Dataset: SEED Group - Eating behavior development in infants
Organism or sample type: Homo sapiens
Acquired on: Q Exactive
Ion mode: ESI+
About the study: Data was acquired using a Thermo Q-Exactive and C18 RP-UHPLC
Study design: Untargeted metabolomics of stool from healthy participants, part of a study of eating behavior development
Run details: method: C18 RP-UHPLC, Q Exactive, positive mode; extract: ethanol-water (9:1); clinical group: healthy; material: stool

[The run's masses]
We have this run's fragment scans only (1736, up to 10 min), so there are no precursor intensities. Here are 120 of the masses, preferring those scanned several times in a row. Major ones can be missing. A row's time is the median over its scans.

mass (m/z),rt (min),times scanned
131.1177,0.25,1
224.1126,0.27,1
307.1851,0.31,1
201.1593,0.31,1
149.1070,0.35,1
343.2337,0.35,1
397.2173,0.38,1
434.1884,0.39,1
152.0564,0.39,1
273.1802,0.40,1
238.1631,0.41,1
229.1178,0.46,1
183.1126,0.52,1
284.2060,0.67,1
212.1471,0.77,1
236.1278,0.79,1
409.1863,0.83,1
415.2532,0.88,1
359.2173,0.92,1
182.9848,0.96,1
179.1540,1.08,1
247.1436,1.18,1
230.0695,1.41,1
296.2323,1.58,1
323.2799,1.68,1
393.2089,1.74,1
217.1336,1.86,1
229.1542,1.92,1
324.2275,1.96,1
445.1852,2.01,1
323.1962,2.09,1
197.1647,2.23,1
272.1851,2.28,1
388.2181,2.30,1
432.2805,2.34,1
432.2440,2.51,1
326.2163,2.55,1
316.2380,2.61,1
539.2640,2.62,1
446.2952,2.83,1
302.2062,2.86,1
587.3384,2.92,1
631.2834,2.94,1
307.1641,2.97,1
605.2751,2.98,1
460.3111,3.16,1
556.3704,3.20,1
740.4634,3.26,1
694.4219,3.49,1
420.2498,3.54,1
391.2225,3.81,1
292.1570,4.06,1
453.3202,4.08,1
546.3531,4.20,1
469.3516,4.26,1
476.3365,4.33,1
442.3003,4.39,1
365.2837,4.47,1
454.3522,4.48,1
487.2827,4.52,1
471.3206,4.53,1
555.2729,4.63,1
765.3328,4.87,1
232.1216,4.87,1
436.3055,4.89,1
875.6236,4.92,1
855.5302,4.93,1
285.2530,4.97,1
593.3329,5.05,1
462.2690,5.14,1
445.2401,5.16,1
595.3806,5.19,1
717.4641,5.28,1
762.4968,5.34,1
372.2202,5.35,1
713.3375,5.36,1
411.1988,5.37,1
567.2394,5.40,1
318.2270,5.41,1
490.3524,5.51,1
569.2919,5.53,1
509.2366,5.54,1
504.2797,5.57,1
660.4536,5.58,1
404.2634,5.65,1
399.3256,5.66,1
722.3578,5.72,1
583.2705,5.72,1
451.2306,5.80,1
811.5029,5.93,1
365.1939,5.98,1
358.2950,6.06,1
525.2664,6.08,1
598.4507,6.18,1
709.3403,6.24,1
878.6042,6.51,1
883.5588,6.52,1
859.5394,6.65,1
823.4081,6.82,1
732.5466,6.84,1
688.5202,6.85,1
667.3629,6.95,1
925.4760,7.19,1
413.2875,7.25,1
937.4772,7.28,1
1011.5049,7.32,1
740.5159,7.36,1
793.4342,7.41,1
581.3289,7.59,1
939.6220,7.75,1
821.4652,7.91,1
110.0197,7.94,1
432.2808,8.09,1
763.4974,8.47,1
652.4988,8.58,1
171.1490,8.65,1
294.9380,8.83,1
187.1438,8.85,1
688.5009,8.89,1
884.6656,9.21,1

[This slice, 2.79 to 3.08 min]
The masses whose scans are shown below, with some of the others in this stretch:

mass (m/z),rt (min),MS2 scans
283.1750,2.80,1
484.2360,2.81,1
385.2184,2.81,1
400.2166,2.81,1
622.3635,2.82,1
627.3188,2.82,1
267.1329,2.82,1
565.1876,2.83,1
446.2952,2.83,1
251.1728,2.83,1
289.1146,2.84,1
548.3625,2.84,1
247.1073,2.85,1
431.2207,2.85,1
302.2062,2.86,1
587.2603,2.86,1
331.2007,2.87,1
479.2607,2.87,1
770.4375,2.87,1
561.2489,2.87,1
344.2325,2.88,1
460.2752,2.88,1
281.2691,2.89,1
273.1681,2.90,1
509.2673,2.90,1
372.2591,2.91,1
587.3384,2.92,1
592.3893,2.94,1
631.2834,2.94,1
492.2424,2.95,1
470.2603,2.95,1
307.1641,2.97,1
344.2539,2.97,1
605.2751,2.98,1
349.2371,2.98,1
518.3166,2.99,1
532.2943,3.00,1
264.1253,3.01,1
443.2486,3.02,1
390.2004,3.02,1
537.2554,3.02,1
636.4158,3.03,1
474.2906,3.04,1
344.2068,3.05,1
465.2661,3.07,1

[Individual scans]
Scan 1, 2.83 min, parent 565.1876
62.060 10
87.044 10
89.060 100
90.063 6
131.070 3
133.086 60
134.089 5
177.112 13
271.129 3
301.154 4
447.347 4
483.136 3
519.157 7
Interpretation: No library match. Candidate ion formulas, none certain: C22H33N2O15+ 0.40. Low-mass fragments fit 89.060 C4H9O2+, 87.044 C4H7O2+, 62.060 C2H8NO+. Commonly read as 89.060 (polyethylene glycol unit), though other structures fit.

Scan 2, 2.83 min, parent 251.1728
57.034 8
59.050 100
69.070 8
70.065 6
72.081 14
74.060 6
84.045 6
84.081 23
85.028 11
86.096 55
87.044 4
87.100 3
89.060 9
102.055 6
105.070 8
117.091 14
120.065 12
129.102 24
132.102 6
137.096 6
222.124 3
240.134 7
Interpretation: Likely formula C12H24N2O2 ([M+Na]+, ion C12H24N2NaO2+). This ion alone may not settle the call. Confidence 0.80.
Annotated peaks: 57.034 C3H5O+ | 59.050 C3H7O+ | 69.070 C5H9+ | 70.065 C4H8N+ | 72.081 C4H10N+ | 74.060 C3H8NO+ | 84.045 C4H6NO+ | 84.081 C5H10N+ | 85.028 C4H5O2+ | 86.096 C5H12N+ | 87.044 C4H7O2+ | 102.055 C4H8NO2+ | 105.070 C8H9+ | 117.091 C6H13O2+ | 129.102 C6H13N2O+ | 132.102 C6H14NO2+ | 137.096 C9H13O+

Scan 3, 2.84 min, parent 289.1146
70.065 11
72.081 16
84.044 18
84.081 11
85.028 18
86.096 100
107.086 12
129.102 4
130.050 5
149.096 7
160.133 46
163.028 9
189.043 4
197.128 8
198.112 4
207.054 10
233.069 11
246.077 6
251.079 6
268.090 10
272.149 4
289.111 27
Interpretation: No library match. No formula scored well. Low-mass fragments fit 149.096 C10H13O+, 130.050 C5H8NO3+, 107.086 C8H11+, 86.096 C5H12N+, 85.028 C4H5O2+, 84.081 C5H10N+, 84.044 C4H6NO+, 72.081 C4H10N+, 70.065 C4H8N+. Commonly read as 86.096 (leucine or isoleucine immonium), 84.044 (glutamate or glutamine fragment), though other structures fit.

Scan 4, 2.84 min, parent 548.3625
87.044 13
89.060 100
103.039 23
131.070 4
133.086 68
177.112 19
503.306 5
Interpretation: Likely formula C24H50O12 ([M+NH4]+, ion C24H54NO12+). Confidence 0.95.
Annotated peaks: 87.044 C4H7O2+ | 89.060 C4H9O2+ | 103.039 C4H7O3+ | 177.112 C8H17O4+ | 503.306 C22H47O12+ loss of C2H7N

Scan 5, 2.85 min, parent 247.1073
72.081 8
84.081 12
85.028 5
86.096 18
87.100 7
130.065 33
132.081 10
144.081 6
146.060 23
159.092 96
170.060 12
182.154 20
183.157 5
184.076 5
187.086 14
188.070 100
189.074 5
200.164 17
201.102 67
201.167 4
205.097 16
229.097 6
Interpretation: Neutral formula C13H14N2O3 ([M+H]+); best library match N-Acetyltryptophan, SMILES CC(=O)NC(Cc1c[nH]c2ccccc12)C(=O)O. Class: Organic acids and derivatives > Carboxylic acids and derivatives.
Annotated peaks: 130.065 C9H8N+ indolylmethyl (quinolinium) | 132.081 C9H10N+ from *Cc1c[nH]c2ccccc12 | 144.081 C10H10N+ | 146.060 C9H8NO+ | 159.092 C10H11N2+ tryptophan immonium | 170.060 C11H8NO+ loss of C2H7NO2 | 184.076 C12H10NO+ loss of CH5NO2 | 187.086 C11H11N2O+ loss of C2H4O2 | 188.070 C11H10NO2+ from *C(Cc1c[nH]c2ccccc12)C(=O)O | 201.102 C12H13N2O+ loss of CH2O2 | 205.097 C11H13N2O2+ loss of C2H2O | 229.097 C13H13N2O2+ loss of H2O

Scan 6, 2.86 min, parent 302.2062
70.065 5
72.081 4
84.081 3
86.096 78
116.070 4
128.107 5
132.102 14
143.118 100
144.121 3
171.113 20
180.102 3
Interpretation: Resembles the [M+H]+ spectrum of ValylIsoleucine (CCC(C)C(NC(=O)C(N)C(C)C)C(=O)O, m/z 231.1703); the precursor differs by +C3H5NO. Likely C14H27N3O4, observed as [M+H]+. The scaffold is a hypothesis.
Annotated peaks: 70.065 C4H8N+ | 72.081 C4H10N+ | 84.081 C5H10N+ | 86.096 C5H12N+ | 116.070 C5H10NO2+ | 132.102 C6H14NO2+ | 143.118 C7H15N2O+

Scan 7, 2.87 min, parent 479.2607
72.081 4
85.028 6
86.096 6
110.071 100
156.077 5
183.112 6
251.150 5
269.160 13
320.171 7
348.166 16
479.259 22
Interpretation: Ion formula C22H35N6O6+; adduct and structure open. Confidence 0.94.
Annotated peaks: 72.081 C4H10N+ | 85.028 C4H5O2+ | 86.096 C5H12N+ | 110.071 C5H8N3+ | 156.077 C6H10N3O2+ | 183.112 C9H15N2O2+ | 251.150 C12H19N4O2+ | 269.160 C12H21N4O3+ | 320.171 C15H22N5O3+ | 348.166 C16H22N5O4+ | 479.259 C22H35N6O6+ precursor

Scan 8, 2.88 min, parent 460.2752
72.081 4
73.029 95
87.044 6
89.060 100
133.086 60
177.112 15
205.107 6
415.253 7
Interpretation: Likely formula C19H38O11 ([M+NH4]+, ion C19H42NO11+). Confidence 0.96. Likely class: Carboxylic acids and derivatives.
Annotated peaks: 73.029 C3H5O2+ | 87.044 C4H7O2+ | 89.060 C4H9O2+ | 177.112 C8H17O4+ | 205.107 C9H17O5+ | 415.253 C18H39O10+ loss of CH3NO
Possible structures for C19H38O11 [M+NH4]+ (probability): O=COCCOCCOCCOCCOCCOCCOCCOCCOCCO (in silico) (0.21) | something else (0.79)

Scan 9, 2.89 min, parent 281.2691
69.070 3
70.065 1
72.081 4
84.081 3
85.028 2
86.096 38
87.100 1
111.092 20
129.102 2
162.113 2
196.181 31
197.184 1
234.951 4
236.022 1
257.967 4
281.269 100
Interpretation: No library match. Candidate ion formulas, none certain: C16H33N4+ 0.19. Low-mass fragments fit 111.092 C6H11N2+, 86.096 C5H12N+, 84.081 C5H10N+, 72.081 C4H10N+, 69.070 C5H9+. Commonly read as 86.096 (leucine or isoleucine immonium), though other structures fit.

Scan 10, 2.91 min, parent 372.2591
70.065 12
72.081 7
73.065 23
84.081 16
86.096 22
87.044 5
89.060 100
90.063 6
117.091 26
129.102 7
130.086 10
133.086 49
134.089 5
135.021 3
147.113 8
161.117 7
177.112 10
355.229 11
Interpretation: Ion formula C16H38NO8+; adduct and structure open. Confidence 1.00. Likely class: Organooxygen compounds.
Annotated peaks: 73.065 C4H9O+ | 87.044 C4H7O2+ | 89.060 C4H9O2+ | 117.091 C6H13O2+ | 161.117 C8H17O3+ | 177.112 C8H17O4+

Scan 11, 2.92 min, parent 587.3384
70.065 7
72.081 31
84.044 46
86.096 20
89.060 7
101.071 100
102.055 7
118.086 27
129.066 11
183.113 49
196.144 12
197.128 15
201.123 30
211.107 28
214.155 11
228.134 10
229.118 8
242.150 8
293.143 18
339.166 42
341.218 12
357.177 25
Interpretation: Likely formula C26H46N6O9 ([M+H]+, ion C26H47N6O9+). Confidence 0.96. Likely class: Carboxylic acids and derivatives.
Annotated peaks: 70.065 C4H8N+ | 72.081 C4H10N+ | 84.044 C4H6NO+ | 86.096 C5H12N+ | 89.060 C4H9O2+ | 101.071 C4H9N2O+ | 102.055 C4H8NO2+ | 118.086 C5H12NO2+ | 129.066 C5H9N2O2+ | 183.113 C9H15N2O2+ | 196.144 C10H18N3O+ | 197.128 C10H17N2O2+ | 201.123 C9H17N2O3+ | 211.107 C10H15N2O3+ | 214.155 C10H20N3O2+ | 228.134 C10H18N3O3+ | 229.118 C10H17N2O4+ | 242.150 C11H20N3O3+ | 339.166 C15H23N4O5+ | 341.218 C16H29N4O4+ | 357.177 C15H25N4O6+

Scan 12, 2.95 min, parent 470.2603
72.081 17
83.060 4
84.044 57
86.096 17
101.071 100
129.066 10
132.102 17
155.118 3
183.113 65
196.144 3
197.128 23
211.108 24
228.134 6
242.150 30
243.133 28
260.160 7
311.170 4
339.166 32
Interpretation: Likely formula C21H35N5O7 ([M+H]+, ion C21H36N5O7+). Confidence 0.96. Likely class: Polypeptides.
Annotated peaks: 72.081 C4H10N+ | 83.060 C4H7N2+ | 84.044 C4H6NO+ | 86.096 C5H12N+ | 101.071 C4H9N2O+ | 129.066 C5H9N2O2+ | 132.102 C6H14NO2+ | 183.113 C9H15N2O2+ | 197.128 C10H17N2O2+ | 211.108 C10H15N2O3+ | 228.134 C10H18N3O3+ | 242.150 C11H20N3O3+ | 243.133 C11H19N2O4+ | 260.160 C11H22N3O4+ | 339.166 C15H23N4O5+

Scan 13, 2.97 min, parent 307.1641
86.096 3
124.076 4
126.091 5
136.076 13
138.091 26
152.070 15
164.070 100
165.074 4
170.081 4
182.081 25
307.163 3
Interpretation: Ion formula C16H23N2O4+; adduct and structure open. Confidence 0.99.
Annotated peaks: 126.091 C7H12NO+ | 136.076 C8H10NO+ | 138.091 C8H12NO+ | 152.070 C8H10NO2+ | 164.070 C9H10NO2+ | 170.081 C8H12NO3+ | 182.081 C9H12NO3+ | 307.163 C16H23N2O4+ precursor

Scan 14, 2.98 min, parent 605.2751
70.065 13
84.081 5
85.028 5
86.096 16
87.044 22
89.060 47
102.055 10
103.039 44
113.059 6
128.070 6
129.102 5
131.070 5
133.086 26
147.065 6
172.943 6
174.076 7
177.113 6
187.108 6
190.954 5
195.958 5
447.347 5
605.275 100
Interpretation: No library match. No formula scored well. Low-mass fragments fit 174.076 C7H12NO4+, 147.065 C6H11O4+, 131.070 C6H11O3+, 129.102 C6H13N2O+, 113.059 C6H9O2+, 103.039 C4H7O3+, 102.055 C4H8NO2+, 89.060 C4H9O2+, 87.044 C4H7O2+, 86.096 C5H12N+, 85.028 C4H5O2+, 84.081 C5H10N+, 70.065 C4H8N+. Commonly read as 89.060 (polyethylene glycol unit), 86.096 (leucine or isoleucine immonium), 70.065 (proline immonium), though other structures fit.

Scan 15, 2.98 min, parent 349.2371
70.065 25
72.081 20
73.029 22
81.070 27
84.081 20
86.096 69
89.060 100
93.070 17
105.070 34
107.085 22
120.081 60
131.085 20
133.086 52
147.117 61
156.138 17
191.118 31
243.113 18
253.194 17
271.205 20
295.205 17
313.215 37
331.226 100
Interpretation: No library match. No formula scored well. Mass differences fit H2O to 331.226, 2 H2O to 313.215, 3 H2O to 295.205. Low-mass fragments fit 156.138 C9H18NO+, 147.117 C11H15+, 131.085 C10H11+, 120.081 C8H10N+, 107.085 C8H11+, 105.070 C8H9+, 93.070 C7H9+, 89.060 C4H9O2+, 86.096 C5H12N+, 84.081 C5H10N+, 81.070 C6H9+, 73.029 C3H5O2+, 72.081 C4H10N+, 70.065 C4H8N+. Commonly read as 120.081 (phenylalanine immonium), 89.060 (polyethylene glycol unit), 86.096 (leucine or isoleucine immonium), though other structures fit.

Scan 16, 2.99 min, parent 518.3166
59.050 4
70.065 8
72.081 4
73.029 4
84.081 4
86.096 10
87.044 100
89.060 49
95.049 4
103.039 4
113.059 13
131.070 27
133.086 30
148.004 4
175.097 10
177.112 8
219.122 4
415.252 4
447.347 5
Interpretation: Best ion formula, uncertain: C22H48NO12+. Confidence 0.56.
Annotated peaks: 73.029 C3H5O2+ | 87.044 C4H7O2+ | 89.060 C4H9O2+ | 103.039 C4H7O3+ | 113.059 C6H9O2+ | 131.070 C6H11O3+ | 175.097 C8H15O4+ | 177.112 C8H17O4+ | 219.122 C10H19O5+
Possible structures for C22H44O12 [M+NH4]+ (probability): COC(=O)CCOCCOCCOCCOCCOCCOCCOCCOCCOCCO (0.21) | something else (0.79)

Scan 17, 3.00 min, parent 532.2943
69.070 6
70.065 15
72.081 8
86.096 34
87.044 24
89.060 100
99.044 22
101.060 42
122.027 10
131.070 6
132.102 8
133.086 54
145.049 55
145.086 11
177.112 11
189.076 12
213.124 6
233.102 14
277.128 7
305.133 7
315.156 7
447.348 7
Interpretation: Ion formula C22H46NO13+; adduct and structure open. Confidence 0.95.
Annotated peaks: 69.070 C5H9+ | 87.044 C4H7O2+ | 89.060 C4H9O2+ | 99.044 C5H7O2+ | 101.060 C5H9O2+ | 131.070 C6H11O3+ | 145.049 C6H9O4+ | 145.086 C7H13O3+ | 177.112 C8H17O4+ | 189.076 C8H13O5+ | 233.102 C10H17O6+ | 277.128 C12H21O7+

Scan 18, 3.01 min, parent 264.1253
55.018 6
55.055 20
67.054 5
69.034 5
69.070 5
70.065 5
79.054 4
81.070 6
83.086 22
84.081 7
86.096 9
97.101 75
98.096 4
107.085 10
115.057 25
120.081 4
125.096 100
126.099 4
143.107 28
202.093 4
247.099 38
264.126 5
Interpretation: Ion formula C11H22NO4S+; adduct and structure open. Confidence 1.00. Likely class: Carboxylic acids and derivatives.
Annotated peaks: 55.018 C3H3O+ | 55.055 C4H7+ | 67.054 C5H7+ | 69.034 C4H5O+ | 69.070 C5H9+ | 70.065 C4H8N+ | 79.054 C6H7+ | 81.070 C6H9+ | 83.086 C6H11+ | 84.081 C5H10N+ | 86.096 C5H12N+ | 97.101 C7H13+ | 98.096 C6H12N+ | 107.085 C8H11+ | 115.057 C6H11S+ | 120.081 C8H10N+ | 125.096 C8H13O+ | 143.107 C8H15O2+ | 247.099 C11H19O4S+ loss of NH3 | 264.126 C11H22NO4S+ precursor

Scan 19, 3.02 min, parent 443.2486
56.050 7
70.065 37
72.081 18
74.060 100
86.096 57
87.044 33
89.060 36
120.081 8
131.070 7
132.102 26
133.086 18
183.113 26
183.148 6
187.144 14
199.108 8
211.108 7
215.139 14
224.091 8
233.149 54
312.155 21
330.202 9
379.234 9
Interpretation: Best ion formula, uncertain: C20H35N4O7+. Confidence 0.81.
Annotated peaks: 56.050 C3H6N+ | 70.065 C4H8N+ | 72.081 C4H10N+ | 74.060 C3H8NO+ | 86.096 C5H12N+ | 87.044 C4H7O2+ | 89.060 C4H9O2+ | 120.081 C8H10N+ | 131.070 C6H11O3+ | 132.102 C6H14NO2+ | 183.113 C9H15N2O2+ | 183.148 C10H19N2O+ | 187.144 C9H19N2O2+ | 199.108 C9H15N2O3+ | 211.108 C10H15N2O3+ | 215.139 C10H19N2O3+ | 224.091 C11H14NO4+ | 233.149 C10H21N2O4+ | 312.155 C14H22N3O5+ | 330.202 C15H28N3O5+ | 379.234 C19H31N4O4+ loss of CH2O2 + H2O

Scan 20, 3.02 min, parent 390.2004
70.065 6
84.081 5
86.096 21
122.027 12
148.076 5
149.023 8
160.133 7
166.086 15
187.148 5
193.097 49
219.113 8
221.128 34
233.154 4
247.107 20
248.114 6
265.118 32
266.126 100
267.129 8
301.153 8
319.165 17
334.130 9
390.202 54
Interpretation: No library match. Candidate ion formulas, none certain: C20H28N3O5+ 0.14. Low-mass fragments fit 160.133 C8H18NO2+, 86.096 C5H12N+, 70.065 C4H8N+. Commonly read as 86.096 (leucine or isoleucine immonium), though other structures fit.

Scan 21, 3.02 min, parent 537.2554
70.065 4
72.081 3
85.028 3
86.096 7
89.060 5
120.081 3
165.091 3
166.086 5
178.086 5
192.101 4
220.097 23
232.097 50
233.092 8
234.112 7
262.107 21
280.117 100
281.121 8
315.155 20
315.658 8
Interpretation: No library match. Candidate ion formulas, none certain: C25H37N4O9+ 0.09. Low-mass fragments fit 89.060 C4H9O2+, 86.096 C5H12N+.

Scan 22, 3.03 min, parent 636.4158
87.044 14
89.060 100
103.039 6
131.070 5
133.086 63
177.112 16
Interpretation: Likely formula C28H58O14 ([M+NH4]+, ion C28H62NO14+). Confidence 0.94.
Annotated peaks: 87.044 C4H7O2+ | 89.060 C4H9O2+ | 103.039 C4H7O3+ | 131.070 C6H11O3+ | 177.112 C8H17O4+
Possible structures for C28H58O14 [M+NH4]+ (probability): CCOCCOCCOCCOCCOCCOCCOCCOCCOCCOCCOCCOCCOCCO (0.19) | OCCOCCOCCOCCOCCOCCOCCCCOCCOCCOCCOCCOCCOCCO (in silico) (0.13) | something else (0.68)

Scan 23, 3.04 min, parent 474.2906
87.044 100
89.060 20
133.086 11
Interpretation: Likely formula C20H40O11 ([M+NH4]+, ion C20H44NO11+). Confidence 1.00. Likely class: Organooxygen compounds.
Annotated peaks: 87.044 C4H7O2+ | 89.060 C4H9O2+
Possible structures for C20H40O11 [M+NH4]+ (probability): CC(=O)OCCOCCOCCOCCOCCOCCOCCOCCOCCO (in silico) (0.23) | something else (0.77)

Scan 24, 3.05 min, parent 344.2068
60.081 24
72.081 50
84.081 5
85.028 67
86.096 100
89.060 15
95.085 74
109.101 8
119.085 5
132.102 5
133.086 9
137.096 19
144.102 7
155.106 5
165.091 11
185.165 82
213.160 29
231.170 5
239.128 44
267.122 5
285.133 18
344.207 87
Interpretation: Lipid: CAR 10:2;O2 (C17H29NO6, [M+H]+).
Annotated peaks: 60.081 C3H10N+ | 72.081 C4H10N+ | 84.081 C5H10N+ | 85.028 C4H5O2+ | 86.096 C5H12N+ | 89.060 C4H9O2+ | 95.085 C7H11+ | 109.101 C8H13+ | 119.085 C9H11+ | 132.102 C6H14NO2+ | 137.096 C9H13O+ | 144.102 C7H14NO2+ | 155.106 C9H15O2+ | 165.091 C10H13O2+ | 239.128 C13H19O4+ | 267.122 C14H19O5+ | 285.133 C14H21O6+ loss of C3H9N | 344.207 C17H30NO6+ precursor

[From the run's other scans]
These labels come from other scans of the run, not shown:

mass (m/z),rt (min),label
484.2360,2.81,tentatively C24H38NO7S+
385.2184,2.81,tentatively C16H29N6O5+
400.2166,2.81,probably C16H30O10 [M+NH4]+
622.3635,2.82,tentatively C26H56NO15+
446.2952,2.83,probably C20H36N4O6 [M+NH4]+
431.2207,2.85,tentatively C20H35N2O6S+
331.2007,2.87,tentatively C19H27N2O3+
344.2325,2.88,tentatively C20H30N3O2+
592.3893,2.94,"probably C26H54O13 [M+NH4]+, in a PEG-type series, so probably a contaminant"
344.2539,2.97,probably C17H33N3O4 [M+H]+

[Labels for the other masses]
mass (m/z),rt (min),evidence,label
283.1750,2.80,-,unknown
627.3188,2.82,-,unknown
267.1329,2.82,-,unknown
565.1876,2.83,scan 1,unknown
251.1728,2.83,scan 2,probably C12H24N2O2 [M+Na]+
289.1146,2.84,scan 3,unknown
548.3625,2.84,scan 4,"probably C24H50O12 [M+NH4]+, in a PEG-type series, so probably a contaminant"
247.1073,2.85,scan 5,"putatively N-Acetyltryptophan, C13H14N2O3 [M+H]+"
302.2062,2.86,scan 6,probably C14H27N3O4 [M+H]+
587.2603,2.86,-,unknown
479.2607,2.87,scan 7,C22H35N6O6+
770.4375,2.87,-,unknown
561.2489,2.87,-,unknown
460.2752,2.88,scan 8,probably C19H38O11 [M+NH4]+
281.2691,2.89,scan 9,unknown
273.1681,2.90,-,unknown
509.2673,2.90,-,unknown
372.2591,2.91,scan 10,C16H38NO8+
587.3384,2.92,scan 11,probably C26H46N6O9 [M+H]+
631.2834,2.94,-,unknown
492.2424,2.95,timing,probably [M+Na]+ of the molecule that gives 470.2603 (C21H35N5O7)
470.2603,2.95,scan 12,probably C21H35N5O7 [M+H]+
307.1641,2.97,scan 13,C16H23N2O4+
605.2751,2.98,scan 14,unknown
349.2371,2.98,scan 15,unknown
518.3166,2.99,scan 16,"tentatively C22H48NO12+, in a PEG-type series, so probably a contaminant"
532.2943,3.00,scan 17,C22H46NO13+
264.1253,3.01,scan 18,C11H22NO4S+
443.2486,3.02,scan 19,tentatively C20H35N4O7+
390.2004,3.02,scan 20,unknown
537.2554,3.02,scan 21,unknown
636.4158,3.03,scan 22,"probably C28H58O14 [M+NH4]+, in a PEG-type series, so probably a contaminant"
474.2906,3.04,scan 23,"probably C20H40O11 [M+NH4]+, in a PEG-type series, so probably a contaminant"
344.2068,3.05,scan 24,"CAR 10:2;O2, C17H29NO6 [M+H]+"
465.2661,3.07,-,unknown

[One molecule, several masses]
- At 2.95 min, 2 masses probably come from one molecule, C21H35N5O7: 470.2603 [M+H]+ and 492.2424 [M+Na]+.